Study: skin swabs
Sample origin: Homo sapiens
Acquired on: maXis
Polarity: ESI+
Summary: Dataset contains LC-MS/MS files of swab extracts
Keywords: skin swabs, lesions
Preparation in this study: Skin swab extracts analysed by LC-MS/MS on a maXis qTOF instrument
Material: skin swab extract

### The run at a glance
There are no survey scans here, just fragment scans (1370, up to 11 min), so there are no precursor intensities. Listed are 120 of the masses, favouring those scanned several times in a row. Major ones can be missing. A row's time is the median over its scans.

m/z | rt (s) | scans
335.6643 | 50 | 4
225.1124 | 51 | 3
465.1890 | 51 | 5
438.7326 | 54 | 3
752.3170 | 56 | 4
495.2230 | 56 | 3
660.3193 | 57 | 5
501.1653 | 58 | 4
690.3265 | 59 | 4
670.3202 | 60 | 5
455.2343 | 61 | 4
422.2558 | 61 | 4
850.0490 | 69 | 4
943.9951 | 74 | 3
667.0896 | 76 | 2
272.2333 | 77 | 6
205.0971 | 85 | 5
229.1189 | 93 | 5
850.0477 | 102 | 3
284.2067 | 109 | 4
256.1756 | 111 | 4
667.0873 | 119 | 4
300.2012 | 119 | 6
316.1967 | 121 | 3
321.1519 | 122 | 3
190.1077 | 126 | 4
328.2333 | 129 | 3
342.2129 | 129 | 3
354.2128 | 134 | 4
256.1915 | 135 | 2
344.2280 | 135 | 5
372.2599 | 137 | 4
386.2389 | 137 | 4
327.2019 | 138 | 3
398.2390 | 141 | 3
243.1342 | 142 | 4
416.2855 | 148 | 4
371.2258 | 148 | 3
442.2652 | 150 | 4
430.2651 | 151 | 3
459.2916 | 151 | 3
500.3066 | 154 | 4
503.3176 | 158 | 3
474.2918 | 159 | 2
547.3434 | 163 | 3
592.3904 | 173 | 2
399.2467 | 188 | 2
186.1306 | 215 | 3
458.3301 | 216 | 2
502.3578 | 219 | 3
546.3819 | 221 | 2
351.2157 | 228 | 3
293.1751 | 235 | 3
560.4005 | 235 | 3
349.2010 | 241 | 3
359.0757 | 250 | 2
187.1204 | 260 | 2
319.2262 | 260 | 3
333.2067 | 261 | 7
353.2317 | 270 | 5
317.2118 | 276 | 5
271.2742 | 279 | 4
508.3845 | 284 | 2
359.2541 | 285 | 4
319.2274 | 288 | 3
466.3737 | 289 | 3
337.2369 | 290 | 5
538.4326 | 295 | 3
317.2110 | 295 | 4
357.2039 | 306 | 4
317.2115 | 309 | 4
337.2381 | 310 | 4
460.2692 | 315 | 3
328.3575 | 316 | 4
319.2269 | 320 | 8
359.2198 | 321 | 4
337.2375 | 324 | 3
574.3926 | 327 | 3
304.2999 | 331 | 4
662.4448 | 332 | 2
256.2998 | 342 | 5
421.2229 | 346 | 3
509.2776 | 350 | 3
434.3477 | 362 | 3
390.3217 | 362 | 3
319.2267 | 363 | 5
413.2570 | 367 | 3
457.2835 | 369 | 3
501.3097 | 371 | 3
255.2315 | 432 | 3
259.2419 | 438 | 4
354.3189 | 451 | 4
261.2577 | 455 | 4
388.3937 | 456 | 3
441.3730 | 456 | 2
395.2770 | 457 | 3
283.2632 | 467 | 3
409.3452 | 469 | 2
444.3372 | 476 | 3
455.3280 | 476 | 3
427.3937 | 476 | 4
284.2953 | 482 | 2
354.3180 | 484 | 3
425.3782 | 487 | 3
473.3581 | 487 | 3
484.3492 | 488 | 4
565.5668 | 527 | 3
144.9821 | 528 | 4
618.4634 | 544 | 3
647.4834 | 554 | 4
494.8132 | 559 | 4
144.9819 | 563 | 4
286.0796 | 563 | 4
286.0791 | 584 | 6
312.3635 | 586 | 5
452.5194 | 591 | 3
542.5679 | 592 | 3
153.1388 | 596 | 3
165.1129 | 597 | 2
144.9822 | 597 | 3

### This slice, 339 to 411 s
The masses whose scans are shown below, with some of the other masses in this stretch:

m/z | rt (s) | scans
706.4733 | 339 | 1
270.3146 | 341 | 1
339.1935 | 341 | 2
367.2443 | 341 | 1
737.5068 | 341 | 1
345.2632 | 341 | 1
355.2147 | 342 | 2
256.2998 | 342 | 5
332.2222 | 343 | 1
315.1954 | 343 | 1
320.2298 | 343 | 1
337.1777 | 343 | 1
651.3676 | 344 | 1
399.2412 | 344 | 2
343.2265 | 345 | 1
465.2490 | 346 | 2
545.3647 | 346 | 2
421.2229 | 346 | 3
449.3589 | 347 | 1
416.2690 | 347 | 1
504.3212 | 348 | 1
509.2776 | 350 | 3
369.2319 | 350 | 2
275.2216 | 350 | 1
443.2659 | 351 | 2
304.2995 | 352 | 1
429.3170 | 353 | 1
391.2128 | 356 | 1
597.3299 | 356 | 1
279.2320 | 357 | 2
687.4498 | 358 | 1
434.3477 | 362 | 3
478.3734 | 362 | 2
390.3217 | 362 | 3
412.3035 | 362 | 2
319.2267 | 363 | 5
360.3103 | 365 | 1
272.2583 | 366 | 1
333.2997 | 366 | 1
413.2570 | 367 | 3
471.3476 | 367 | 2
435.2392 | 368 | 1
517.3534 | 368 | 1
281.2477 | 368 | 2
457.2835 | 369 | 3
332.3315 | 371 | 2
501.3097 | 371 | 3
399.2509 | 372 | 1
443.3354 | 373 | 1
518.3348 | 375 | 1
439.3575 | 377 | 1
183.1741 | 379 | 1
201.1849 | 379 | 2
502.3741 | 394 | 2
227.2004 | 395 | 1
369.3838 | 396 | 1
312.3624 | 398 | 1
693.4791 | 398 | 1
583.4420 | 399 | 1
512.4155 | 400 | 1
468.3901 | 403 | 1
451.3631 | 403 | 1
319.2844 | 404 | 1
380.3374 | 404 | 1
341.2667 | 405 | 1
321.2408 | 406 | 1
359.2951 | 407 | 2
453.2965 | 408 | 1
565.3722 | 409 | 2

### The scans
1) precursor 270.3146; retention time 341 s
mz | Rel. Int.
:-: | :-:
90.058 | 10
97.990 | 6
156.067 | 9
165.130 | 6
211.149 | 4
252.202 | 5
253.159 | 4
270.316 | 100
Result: Best ion formula, uncertain: C18H40N+.

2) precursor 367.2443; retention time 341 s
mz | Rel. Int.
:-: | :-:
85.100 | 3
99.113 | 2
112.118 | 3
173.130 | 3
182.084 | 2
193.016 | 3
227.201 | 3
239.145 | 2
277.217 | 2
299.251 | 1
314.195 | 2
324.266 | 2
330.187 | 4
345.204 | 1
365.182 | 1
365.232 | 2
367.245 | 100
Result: Best ion formula, uncertain: C19H36NaO5+. This ion alone may not settle the call.

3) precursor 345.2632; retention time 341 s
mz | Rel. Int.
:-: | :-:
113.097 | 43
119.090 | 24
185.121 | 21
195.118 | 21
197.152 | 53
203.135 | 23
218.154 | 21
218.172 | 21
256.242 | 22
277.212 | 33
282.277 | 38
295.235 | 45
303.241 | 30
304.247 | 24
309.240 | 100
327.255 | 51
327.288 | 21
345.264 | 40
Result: Best ion formula, uncertain: C19H37O5+.

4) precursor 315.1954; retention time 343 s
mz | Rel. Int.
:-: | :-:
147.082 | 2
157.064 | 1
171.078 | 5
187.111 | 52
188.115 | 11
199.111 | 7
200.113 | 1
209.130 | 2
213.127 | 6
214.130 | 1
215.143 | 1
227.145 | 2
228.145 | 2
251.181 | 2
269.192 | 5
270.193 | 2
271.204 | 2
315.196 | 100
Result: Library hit: 1,4a-dimethyl-9-oxo-7-propan-2-yl-3,4,10,10a-tetrahydro-2H-phenanthrene-1-carboxylic acid; C20H26O3; [M+H]+; CC(C)c1ccc2c(c1)C(=O)CC1C(C)(C(=O)O)CCCC21C. No standard was run, so an isomer is possible.
Annotated peaks:
- m/z 147.082 C10H11O+
- m/z 157.064 C11H9O+
- m/z 187.111 C13H15O+
- m/z 199.111 C14H15O+
- m/z 209.130 C16H17+
- m/z 213.127 C15H17O+
- m/z 215.143 C15H19O+
- m/z 227.145 C16H19O+ (C4H8O2 lost)
- m/z 251.181 C19H23+ (CH2O2 + H2O lost)
- m/z 269.192 C19H25O+ (CH2O2 lost)
- m/z 271.204 C19H27O+ (CO2 lost)
- m/z 315.196 precursor

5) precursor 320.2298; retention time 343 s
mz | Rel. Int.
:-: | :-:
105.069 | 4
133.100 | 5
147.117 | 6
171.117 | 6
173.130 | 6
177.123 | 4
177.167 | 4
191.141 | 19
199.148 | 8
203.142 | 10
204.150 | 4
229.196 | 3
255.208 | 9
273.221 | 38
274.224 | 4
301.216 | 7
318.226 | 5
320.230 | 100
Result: Tentative formulas, best first: C18H30N3O2+ 0.23. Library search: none.

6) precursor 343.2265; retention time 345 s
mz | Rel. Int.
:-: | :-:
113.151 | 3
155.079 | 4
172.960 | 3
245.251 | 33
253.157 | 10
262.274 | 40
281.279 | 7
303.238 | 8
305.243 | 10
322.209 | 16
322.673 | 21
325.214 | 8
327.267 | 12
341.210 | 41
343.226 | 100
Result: Best ion formula, uncertain: C20H32NaO3+. This ion alone may not settle the call.

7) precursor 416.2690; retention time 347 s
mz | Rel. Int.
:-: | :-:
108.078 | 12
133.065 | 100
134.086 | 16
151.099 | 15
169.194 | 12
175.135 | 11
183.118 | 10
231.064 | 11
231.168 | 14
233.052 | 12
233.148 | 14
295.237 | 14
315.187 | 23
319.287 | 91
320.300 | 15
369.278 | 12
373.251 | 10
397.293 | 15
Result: Ion formula C18H42NO7S+; adduct and structure open. This scan alone may not settle the call. (p = 0.90).
Annotated peaks:
- m/z 133.065 C9H9O+
- m/z 169.194 C12H25+
- m/z 319.287 C18H39O4+ (H3NO3S lost)

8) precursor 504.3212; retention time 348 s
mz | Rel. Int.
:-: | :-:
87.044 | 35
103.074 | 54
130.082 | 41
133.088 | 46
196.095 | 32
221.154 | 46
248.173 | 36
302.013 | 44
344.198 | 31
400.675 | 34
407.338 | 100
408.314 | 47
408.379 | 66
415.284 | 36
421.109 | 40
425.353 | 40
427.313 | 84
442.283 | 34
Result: Best ion formula, uncertain: C22H50NO9S+. This scan alone may not settle the call.

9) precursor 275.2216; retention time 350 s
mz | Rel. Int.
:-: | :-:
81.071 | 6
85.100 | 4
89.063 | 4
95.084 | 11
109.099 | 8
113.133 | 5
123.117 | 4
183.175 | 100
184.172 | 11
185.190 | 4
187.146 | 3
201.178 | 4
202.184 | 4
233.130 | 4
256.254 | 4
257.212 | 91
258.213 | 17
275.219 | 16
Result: Lipid MG 12:0 (C15H30O4, [M+H]+); chains and positions are not fixed. (p = 0.90).
Annotated peaks:
- m/z 81.071 C6H9+
- m/z 85.100 C6H13+
- m/z 95.084 C7H11+
- m/z 113.133 C8H17+
- m/z 123.117 C9H15+
- m/z 183.175 C12H23O+ (C3H8O3 lost)
- m/z 185.190 C12H25O+ (C3H6O3 lost)
- m/z 257.212 C15H29O3+ (H2O lost)
- m/z 275.219 precursor

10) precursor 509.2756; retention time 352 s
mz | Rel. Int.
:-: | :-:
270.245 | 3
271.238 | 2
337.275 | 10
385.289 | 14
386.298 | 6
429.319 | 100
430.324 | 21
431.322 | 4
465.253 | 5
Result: Ion C22H46NaO9S+, likely [M+Na]+ of C22H46O9S; structure open. (p = 0.92).
Ranked candidates for C22H46O9S [M+Na]+:
- C12-alkyl-5-ethoxy-sulfate, CCCCCCCCCCCCOCCOCCOCCOCCOCCOS(=O)(=O)O 43%
- not listed 57%
Annotated peaks:
- m/z 337.275 C21H37O3+
- m/z 385.289 C20H42NaO5+
- m/z 429.319 C22H46NaO6+ (SO3 lost)

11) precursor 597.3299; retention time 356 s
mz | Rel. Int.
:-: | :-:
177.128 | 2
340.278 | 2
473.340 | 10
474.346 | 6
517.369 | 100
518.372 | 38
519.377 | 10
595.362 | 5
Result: Likely CCCCCCCCCCCCOCCOCCOCCOCCOCCOCCOCCOS(=O)(=O)O or a close isomer (C26H54O11S, [M+Na]+). (p = 0.70). Class: Organic sulfuric acids and derivatives.
Annotated peaks:
- m/z 473.340 C24H50NaO7+
- m/z 517.369 C26H54NaO8+ (SO3 lost)

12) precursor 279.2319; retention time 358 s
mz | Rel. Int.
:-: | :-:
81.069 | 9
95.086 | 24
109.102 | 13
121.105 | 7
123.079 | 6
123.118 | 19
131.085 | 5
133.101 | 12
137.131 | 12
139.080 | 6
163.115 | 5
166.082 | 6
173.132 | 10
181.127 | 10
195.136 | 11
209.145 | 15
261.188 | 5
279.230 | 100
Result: Ion formula C18H31O2+; adduct and structure open. (p = 1.00).
Annotated peaks:
- m/z 81.069 C6H9+
- m/z 95.086 C7H11+
- m/z 109.102 C8H13+
- m/z 123.079 C8H11O+
- m/z 123.118 C9H15+
- m/z 131.085 C10H11+
- m/z 133.101 C10H13+
- m/z 137.131 C10H17+
- m/z 195.136 C12H19O2+ (C6H12 lost)
- m/z 279.230 precursor

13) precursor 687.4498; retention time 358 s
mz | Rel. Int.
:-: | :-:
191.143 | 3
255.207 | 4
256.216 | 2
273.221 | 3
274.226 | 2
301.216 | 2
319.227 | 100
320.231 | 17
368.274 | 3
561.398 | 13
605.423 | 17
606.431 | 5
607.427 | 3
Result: Tentative formulas, best first: C40H63O9+ 0.13. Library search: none.

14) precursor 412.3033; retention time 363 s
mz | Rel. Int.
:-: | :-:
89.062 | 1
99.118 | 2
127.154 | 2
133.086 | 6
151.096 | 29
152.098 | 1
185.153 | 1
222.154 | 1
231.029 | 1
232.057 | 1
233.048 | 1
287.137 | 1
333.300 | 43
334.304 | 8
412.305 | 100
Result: Ion C21H43NNaO5+, likely [M+Na]+ of C21H43NO5; structure open. This ion alone may not settle the call. (p = 0.77).
Annotated peaks:
- m/z 99.118 C7H15+
- m/z 151.096 C6H15O4+
- m/z 333.300 C19H41O4+ (C2H2NNaO lost)
- m/z 412.305 precursor

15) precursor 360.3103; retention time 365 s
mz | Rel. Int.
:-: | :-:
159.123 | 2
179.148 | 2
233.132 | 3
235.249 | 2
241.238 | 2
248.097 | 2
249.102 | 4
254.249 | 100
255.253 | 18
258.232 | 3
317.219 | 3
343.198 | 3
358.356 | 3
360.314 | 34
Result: Ion C20H42NO4+, likely [M+H]+ of C20H41NO4; structure open. (p = 0.96).
Ranked candidates for C20H41NO4 [M+H]+:
- CCCCCCCCCCCCN(CCOCCOCCO)C(C)=O (in silico) 14%
- not listed 86%
Annotated peaks:
- m/z 254.249 C16H32NO+
- m/z 360.314 precursor

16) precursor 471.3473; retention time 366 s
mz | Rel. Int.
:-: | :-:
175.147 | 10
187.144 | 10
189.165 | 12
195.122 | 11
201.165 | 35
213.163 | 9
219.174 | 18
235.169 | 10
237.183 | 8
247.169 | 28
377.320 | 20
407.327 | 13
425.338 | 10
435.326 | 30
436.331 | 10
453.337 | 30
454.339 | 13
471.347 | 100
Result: Ion formula C30H47O4+; adduct and structure open. (p = 1.00).
Annotated peaks:
- m/z 175.147 C13H19+
- m/z 189.165 C14H21+
- m/z 201.165 C15H21+
- m/z 213.163 C16H21+
- m/z 219.174 C15H23O+
- m/z 235.169 C15H23O2+
- m/z 237.183 C15H25O2+
- m/z 247.169 C16H23O2+
- m/z 377.320 C28H41+ (C2H6O4 lost)
- m/z 407.327 C29H43O+ (CH2O2 + H2O lost)
- m/z 425.338 C29H45O2+ (CH2O2 lost)
- m/z 435.326 C30H43O2+ (2 H2O lost)
- m/z 453.337 C30H45O3+ (H2O lost)
- m/z 471.347 precursor

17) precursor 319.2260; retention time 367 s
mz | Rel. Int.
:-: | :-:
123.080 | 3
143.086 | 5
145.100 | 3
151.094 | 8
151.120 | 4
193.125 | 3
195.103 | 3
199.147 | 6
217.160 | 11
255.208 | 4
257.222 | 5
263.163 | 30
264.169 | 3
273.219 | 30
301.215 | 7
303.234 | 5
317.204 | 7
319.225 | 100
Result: Ion formula C20H31O3+; adduct and structure open. (p = 0.99).
Annotated peaks:
- m/z 123.080 C8H11O+
- m/z 143.086 C11H11+
- m/z 145.100 C11H13+
- m/z 195.103 C11H15O3+
- m/z 199.147 C15H19+
- m/z 217.160 C15H21O+
- m/z 255.208 C19H27+ (CH2O2 + H2O lost)
- m/z 263.163 C16H23O3+ (C4H8 lost)
- m/z 273.219 C19H29O+ (CH2O2 lost)
- m/z 301.215 C20H29O2+ (H2O lost)
- m/z 319.225 precursor

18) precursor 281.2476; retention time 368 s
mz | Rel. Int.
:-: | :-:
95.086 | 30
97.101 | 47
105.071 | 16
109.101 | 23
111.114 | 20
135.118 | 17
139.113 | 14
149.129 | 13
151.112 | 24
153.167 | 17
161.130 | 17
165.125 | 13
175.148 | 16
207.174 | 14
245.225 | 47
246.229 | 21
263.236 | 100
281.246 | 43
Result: Ion formula C18H33O2+; adduct and structure open. (p = 1.00).
Annotated peaks:
- m/z 95.086 C7H11+
- m/z 97.101 C7H13+
- m/z 105.071 C8H9+
- m/z 109.101 C8H13+
- m/z 135.118 C10H15+
- m/z 139.113 C9H15O+
- m/z 151.112 C10H15O+
- m/z 165.125 C11H17O+
- m/z 207.174 C14H23O+ (C4H10O lost)
- m/z 245.225 C18H29+ (2 H2O lost)
- m/z 263.236 C18H31O+ (H2O lost)
- m/z 281.246 precursor

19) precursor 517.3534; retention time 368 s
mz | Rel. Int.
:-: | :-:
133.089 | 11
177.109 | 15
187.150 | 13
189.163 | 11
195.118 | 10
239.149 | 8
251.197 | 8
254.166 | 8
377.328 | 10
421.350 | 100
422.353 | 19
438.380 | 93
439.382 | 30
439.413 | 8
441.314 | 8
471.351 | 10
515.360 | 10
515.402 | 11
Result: Ion formula C31H49O6+; adduct and structure open. This scan alone may not settle the call.

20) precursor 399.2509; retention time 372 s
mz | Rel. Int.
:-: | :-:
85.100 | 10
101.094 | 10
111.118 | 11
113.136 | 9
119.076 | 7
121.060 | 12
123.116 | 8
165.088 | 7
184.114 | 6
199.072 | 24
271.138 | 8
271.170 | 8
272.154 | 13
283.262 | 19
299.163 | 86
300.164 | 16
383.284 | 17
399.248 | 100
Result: [M+H]+ of C18H39O7P; best candidate, uncertain: Tri(butoxyethyl)phosphate, CCCCOCCOP(=O)(OCCOCCCC)OCCOCCCC. (p = 0.57).
Ranked candidates for C18H39O7P [M+H]+:
- Tri(butoxyethyl)phosphate, CCCCOCCOP(=O)(OCCOCCCC)OCCOCCCC 75%
- tris[1-(2-methylpropoxy)ethyl] phosphate, CC(C)COC(C)OP(=O)(OC(C)OCC(C)C)OC(C)OCC(C)C 5%
- not listed 20%
Annotated peaks:
- m/z 85.100 C6H13+
- m/z 101.094 C6H13O+
- m/z 111.118 C8H15+
- m/z 123.116 C9H15+
- m/z 199.072 C6H16O5P+
- m/z 299.163 C12H28O6P+
- m/z 399.248 precursor

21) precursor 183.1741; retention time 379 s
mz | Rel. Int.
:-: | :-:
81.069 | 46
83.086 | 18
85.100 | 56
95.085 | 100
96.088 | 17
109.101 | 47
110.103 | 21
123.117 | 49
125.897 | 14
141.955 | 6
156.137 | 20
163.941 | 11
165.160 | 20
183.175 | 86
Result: Ion formula C12H23O+; adduct and structure open. (p = 1.00).
Annotated peaks:
- m/z 81.069 C6H9+
- m/z 83.086 C6H11+
- m/z 85.100 C6H13+ (C6H10O lost)
- m/z 95.085 C7H11+ (C5H12O lost)
- m/z 109.101 C8H13+ (C4H10O lost)
- m/z 123.117 C9H15+ (C3H8O lost)
- m/z 183.175 precursor

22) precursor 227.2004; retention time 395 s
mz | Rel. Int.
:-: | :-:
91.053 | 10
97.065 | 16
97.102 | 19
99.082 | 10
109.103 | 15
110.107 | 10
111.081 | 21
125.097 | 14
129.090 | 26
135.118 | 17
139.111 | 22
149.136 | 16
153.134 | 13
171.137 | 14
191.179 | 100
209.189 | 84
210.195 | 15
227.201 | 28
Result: Ion C14H27O2+, likely [M+H]+ of C14H26O2; structure open. (p = 0.92).
Annotated peaks:
- m/z 91.053 C7H7+
- m/z 97.065 C6H9O+
- m/z 97.102 C7H13+
- m/z 99.082 C6H11O+
- m/z 111.081 C7H11O+
- m/z 125.097 C8H13O+
- m/z 129.090 C7H13O2+ (C7H14 lost)
- m/z 139.111 C9H15O+ (C5H12O lost)
- m/z 171.137 C10H19O2+ (C4H8 lost)
- m/z 191.179 C14H23+ (2 H2O lost)
- m/z 209.189 C14H25O+ (H2O lost)
- m/z 227.201 precursor

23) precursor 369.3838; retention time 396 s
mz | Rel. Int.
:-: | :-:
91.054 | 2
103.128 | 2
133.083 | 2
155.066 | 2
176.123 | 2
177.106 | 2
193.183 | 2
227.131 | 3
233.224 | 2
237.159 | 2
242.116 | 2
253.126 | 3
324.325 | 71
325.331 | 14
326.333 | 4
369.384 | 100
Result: Best ion formula, uncertain: C23H49N2O+. This scan alone may not settle the call. (p = 0.78).
Ranked candidates for C23H48N2O [M+H]+:
- Stearamidopropyl dimethylamine, CCCCCCCCCCCCCCCCCC(=O)NCCCN(C)C 24%
- N-[3-(dimethylamino)propyl]-16-methylheptadecanamide, CC(C)CCCCCCCCCCCCCCC(=O)NCCCN(C)C 12%
- not listed 64%
Annotated peaks:
- m/z 324.325 C21H42NO+ (C2H7N lost)
- m/z 369.384 precursor

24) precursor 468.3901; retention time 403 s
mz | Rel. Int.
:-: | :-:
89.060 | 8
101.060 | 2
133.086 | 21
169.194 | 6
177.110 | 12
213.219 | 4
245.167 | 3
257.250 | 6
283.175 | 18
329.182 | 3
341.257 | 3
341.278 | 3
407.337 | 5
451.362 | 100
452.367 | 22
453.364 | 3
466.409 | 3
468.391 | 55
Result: Tentatively Hexaethylene glycol monododecyl ether, CCCCCCCCCCCCOCCOCCOCCOCCOCCOCCO or a related isomer (C24H50O7, [M+NH4]+). (p = 0.68). Class: Organooxygen compounds.
Annotated peaks:
- m/z 169.194 C12H25+
- m/z 213.219 C14H29O+
- m/z 257.250 C16H33O2+
- m/z 283.175 C12H27O7+
- m/z 407.337 C22H47O6+ (C2H7NO lost)
- m/z 451.362 C24H51O7+ (NH3 lost)
- m/z 468.391 precursor

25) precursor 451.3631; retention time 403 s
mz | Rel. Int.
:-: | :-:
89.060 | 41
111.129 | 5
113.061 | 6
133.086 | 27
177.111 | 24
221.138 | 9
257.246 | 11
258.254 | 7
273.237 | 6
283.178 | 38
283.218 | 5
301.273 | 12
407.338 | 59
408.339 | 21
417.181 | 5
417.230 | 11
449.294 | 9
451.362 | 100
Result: Comes out with scan 24, and the two masses fit one molecule, C24H50O7, as [M+NH4]+ there and [M+H]+ here. The ion is then C24H51O7+.
Ranked candidates for C24H50O7 [M+H]+:
- Hexaethylene glycol monododecyl ether, CCCCCCCCCCCCOCCOCCOCCOCCOCCOCCO 30%
- CCCCCCCOCCOCCOCCOCCOCCOCCOCCCCC 8%
- CCCCCCCCOCCOCCOCCOCCOCCOCCCCCCO 4%
- CCCCCCCCOCCOCCOCCOCCOCCOCCOCCCC 4%
- CCCCCCOCCOCCOCCOCCOCCOCCOCCCCCC 3%
- not listed 51%
Annotated peaks:
- m/z 113.061 C6H9O2+
- m/z 257.246 C16H33O2+
- m/z 283.178 C12H27O7+
- m/z 301.273 C18H37O3+
- m/z 407.338 C22H47O6+ (C2H4O lost)
- m/z 451.362 precursor

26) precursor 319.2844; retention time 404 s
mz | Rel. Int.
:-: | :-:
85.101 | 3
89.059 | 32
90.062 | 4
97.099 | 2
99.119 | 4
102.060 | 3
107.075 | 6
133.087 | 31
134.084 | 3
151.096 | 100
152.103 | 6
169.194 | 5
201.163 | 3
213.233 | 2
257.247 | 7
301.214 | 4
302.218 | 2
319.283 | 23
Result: Formula C18H38O4, ion [M+H]+. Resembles Triethylene Glycol Monododecyl Ether (CCCCCCCCCCCCOCCOCCOCCO) but not peak for peak; possibly an isomer. Chain, branch and double-bond positions are not determined.
Annotated peaks:
- m/z 85.101 C6H13+
- m/z 97.099 C7H13+
- m/z 99.119 C7H15+
- m/z 151.096 C6H15O4+
- m/z 319.283 precursor

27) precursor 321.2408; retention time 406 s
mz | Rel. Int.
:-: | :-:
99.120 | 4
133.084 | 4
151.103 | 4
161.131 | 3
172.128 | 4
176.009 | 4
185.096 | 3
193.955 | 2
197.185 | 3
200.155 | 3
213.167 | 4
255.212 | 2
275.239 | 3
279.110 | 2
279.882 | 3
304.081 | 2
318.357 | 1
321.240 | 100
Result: Ion formula C18H34NaO3+; adduct and structure open. This ion alone may not settle the call.

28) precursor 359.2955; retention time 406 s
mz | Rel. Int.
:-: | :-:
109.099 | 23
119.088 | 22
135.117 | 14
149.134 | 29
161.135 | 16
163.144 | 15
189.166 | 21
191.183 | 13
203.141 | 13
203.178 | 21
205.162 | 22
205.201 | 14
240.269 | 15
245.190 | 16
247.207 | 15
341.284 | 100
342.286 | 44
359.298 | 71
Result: Ion formula C24H39O2+; adduct and structure open. (p = 0.91).
Annotated peaks:
- m/z 109.099 C8H13+
- m/z 135.117 C10H15+
- m/z 203.141 C14H19O+
- m/z 203.178 C15H23+
- m/z 245.190 C17H25O+
- m/z 247.207 C17H27O+
- m/z 341.284 C24H37O+ (H2O lost)
- m/z 359.298 precursor

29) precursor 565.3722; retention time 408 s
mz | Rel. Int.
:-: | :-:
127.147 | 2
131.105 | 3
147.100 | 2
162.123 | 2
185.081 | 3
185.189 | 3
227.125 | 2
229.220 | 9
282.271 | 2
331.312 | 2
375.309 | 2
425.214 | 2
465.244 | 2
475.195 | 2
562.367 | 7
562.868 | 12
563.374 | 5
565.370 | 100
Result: Fragments with one fitting formula: 127.147 C9H19+. No confident formula. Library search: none.

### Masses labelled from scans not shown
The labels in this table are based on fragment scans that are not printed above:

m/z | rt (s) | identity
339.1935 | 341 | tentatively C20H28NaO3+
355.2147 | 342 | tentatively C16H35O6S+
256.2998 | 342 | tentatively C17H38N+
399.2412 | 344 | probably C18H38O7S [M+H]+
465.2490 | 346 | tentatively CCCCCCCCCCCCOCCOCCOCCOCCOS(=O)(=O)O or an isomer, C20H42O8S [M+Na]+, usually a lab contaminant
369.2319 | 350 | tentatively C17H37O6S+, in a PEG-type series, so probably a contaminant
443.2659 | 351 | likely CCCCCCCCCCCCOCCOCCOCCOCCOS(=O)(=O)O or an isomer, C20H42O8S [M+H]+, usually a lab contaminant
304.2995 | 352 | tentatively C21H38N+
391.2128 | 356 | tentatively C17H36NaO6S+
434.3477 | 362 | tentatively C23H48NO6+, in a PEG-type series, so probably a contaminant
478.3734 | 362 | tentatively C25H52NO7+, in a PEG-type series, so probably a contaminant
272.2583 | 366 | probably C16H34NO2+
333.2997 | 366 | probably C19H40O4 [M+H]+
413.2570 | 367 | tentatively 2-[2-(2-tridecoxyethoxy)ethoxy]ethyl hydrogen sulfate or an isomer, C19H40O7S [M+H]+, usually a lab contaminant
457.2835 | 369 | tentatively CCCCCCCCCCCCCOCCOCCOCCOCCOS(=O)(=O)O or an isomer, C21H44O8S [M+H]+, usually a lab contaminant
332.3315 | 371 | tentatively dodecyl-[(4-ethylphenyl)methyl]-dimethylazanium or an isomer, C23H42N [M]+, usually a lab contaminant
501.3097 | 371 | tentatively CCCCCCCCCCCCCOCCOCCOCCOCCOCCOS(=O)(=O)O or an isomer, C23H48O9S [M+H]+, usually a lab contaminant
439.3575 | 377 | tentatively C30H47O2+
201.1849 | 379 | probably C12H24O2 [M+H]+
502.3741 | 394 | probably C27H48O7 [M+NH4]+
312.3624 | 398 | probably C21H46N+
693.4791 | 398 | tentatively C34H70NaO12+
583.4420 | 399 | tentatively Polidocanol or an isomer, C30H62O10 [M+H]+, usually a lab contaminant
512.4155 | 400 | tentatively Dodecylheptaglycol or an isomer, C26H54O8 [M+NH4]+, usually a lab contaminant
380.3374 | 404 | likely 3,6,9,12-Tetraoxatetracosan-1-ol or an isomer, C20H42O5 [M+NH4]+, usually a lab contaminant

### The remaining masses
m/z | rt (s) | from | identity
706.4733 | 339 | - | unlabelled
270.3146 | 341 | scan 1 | tentatively C18H40N+
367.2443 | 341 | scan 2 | tentatively C19H36NaO5+
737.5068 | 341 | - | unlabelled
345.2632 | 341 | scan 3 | tentatively C19H37O5+
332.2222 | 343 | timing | probably [M+NH4]+ of the molecule that gives 315.1954 (C20H26O3)
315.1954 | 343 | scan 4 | putatively 1,4a-dimethyl-9-oxo-7-propan-2-yl-3,4,10,10a-tetrahydro-2H-phenanthrene-1-carboxylic acid, C20H26O3 [M+H]+
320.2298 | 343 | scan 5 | unlabelled
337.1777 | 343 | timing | probably [M+Na]+ of the molecule that gives 315.1954 (C20H26O3)
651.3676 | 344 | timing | probably [2M+Na]+ of the molecule that gives 315.1954 (C20H26O3)
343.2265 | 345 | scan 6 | tentatively C20H32NaO3+
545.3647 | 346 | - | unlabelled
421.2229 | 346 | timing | probably [M+Na]+ of the molecule that gives 399.2412 (C18H38O7S)
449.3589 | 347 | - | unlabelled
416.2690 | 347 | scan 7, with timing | probably [M+NH4]+ of the molecule that gives 399.2412 (C18H38O7S)
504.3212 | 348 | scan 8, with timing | probably [M+NH4]+ of the molecule that gives 509.2776 (C22H46O9S), in a PEG-type series, so probably a contaminant
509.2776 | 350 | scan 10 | probably C22H46O9S [M+Na]+, in a PEG-type series, so probably a contaminant
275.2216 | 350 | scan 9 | MG 12:0, C15H30O4 [M+H]+
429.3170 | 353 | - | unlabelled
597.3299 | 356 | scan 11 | likely CCCCCCCCCCCCOCCOCCOCCOCCOCCOCCOCCOS(=O)(=O)O or an isomer, C26H54O11S [M+Na]+, usually a lab contaminant
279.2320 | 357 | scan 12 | C18H31O2+
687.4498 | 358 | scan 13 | unlabelled
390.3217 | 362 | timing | probably [M+H]+ of the molecule that gives 412.3035 (C21H43NO5)
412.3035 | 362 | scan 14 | probably C21H43NO5 [M+Na]+
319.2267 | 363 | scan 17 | C20H31O3+
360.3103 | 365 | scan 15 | probably C20H41NO4 [M+H]+
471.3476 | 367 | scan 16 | C30H47O4+
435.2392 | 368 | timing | probably [M+Na]+ of the molecule that gives 413.2570 (C19H40O7S), usually a lab contaminant
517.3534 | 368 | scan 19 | probably C31H49O6+
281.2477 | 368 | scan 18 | C18H33O2+
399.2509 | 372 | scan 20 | tentatively Tri(butoxyethyl)phosphate, C18H39O7P [M+H]+, usually a lab contaminant
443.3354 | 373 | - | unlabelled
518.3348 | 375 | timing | probably [M+NH4]+ of the molecule that gives 501.3097 (tentatively CCCCCCCCCCCCCOCCOCCOCCOCCOCCOS(=O)(=O)O or an isomer), usually a lab contaminant
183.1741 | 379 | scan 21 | C12H23O+
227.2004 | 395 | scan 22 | probably C14H26O2 [M+H]+
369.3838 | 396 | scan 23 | tentatively C23H49N2O+
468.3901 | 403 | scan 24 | tentatively Hexaethylene glycol monododecyl ether or an isomer, C24H50O7 [M+NH4]+, usually a lab contaminant
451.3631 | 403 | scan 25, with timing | probably [M+H]+ of the molecule that gives 468.3901 (tentatively Hexaethylene glycol monododecyl ether or an isomer), usually a lab contaminant
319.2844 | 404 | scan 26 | tentatively Triethylene Glycol Monododecyl Ether or an isomer, C18H38O4 [M+H]+, usually a lab contaminant
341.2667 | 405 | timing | probably [M+Na]+ of the molecule that gives 319.2844 (tentatively Triethylene Glycol Monododecyl Ether or an isomer), usually a lab contaminant
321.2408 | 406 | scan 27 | probably C18H34NaO3+
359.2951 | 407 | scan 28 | C24H39O2+
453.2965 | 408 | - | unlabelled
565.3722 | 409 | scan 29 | unlabelled

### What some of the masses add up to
- At 343 s, 4 masses probably come from one molecule, putatively 1,4a-dimethyl-9-oxo-7-propan-2-yl-3,4,10,10a-tetrahydro-2H-phenanthrene-1-carboxylic acid (C20H26O3): 315.1954 [M+H]+, 337.1777 [M+Na]+, 332.2222 [M+NH4]+ and 651.3676 [2M+Na]+.
- At 344 s, 3 masses probably come from one molecule, C18H38O7S: 399.2412 [M+H]+, 421.2229 [M+Na]+ and 416.2690 [M+NH4]+.
- At 350 s, 2 masses probably come from one molecule, C22H46O9S, in a PEG-type series, so probably a contaminant: 509.2776 [M+Na]+ and 504.3212 [M+NH4]+.
- At 362 s, 2 masses probably come from one molecule, C21H43NO5: 412.3035 [M+Na]+ and 390.3217 [M+H]+.
- At 367 s, 2 masses probably come from one molecule, tentatively 2-[2-(2-tridecoxyethoxy)ethoxy]ethyl hydrogen sulfate or an isomer (C19H40O7S), usually a lab contaminant: 413.2570 [M+H]+ and 435.2392 [M+Na]+.
- At 371 s, 2 masses probably come from one molecule, tentatively CCCCCCCCCCCCCOCCOCCOCCOCCOCCOS(=O)(=O)O or an isomer (C23H48O9S), usually a lab contaminant: 501.3097 [M+H]+ and 518.3348 [M+NH4]+.
- At 403 s, 2 masses probably come from one molecule, tentatively Hexaethylene glycol monododecyl ether or an isomer (C24H50O7), usually a lab contaminant: 468.3901 [M+NH4]+ and 451.3631 [M+H]+.
- At 404 s, 2 masses probably come from one molecule, tentatively Triethylene Glycol Monododecyl Ether or an isomer (C18H38O4), usually a lab contaminant: 319.2844 [M+H]+ and 341.2667 [M+Na]+.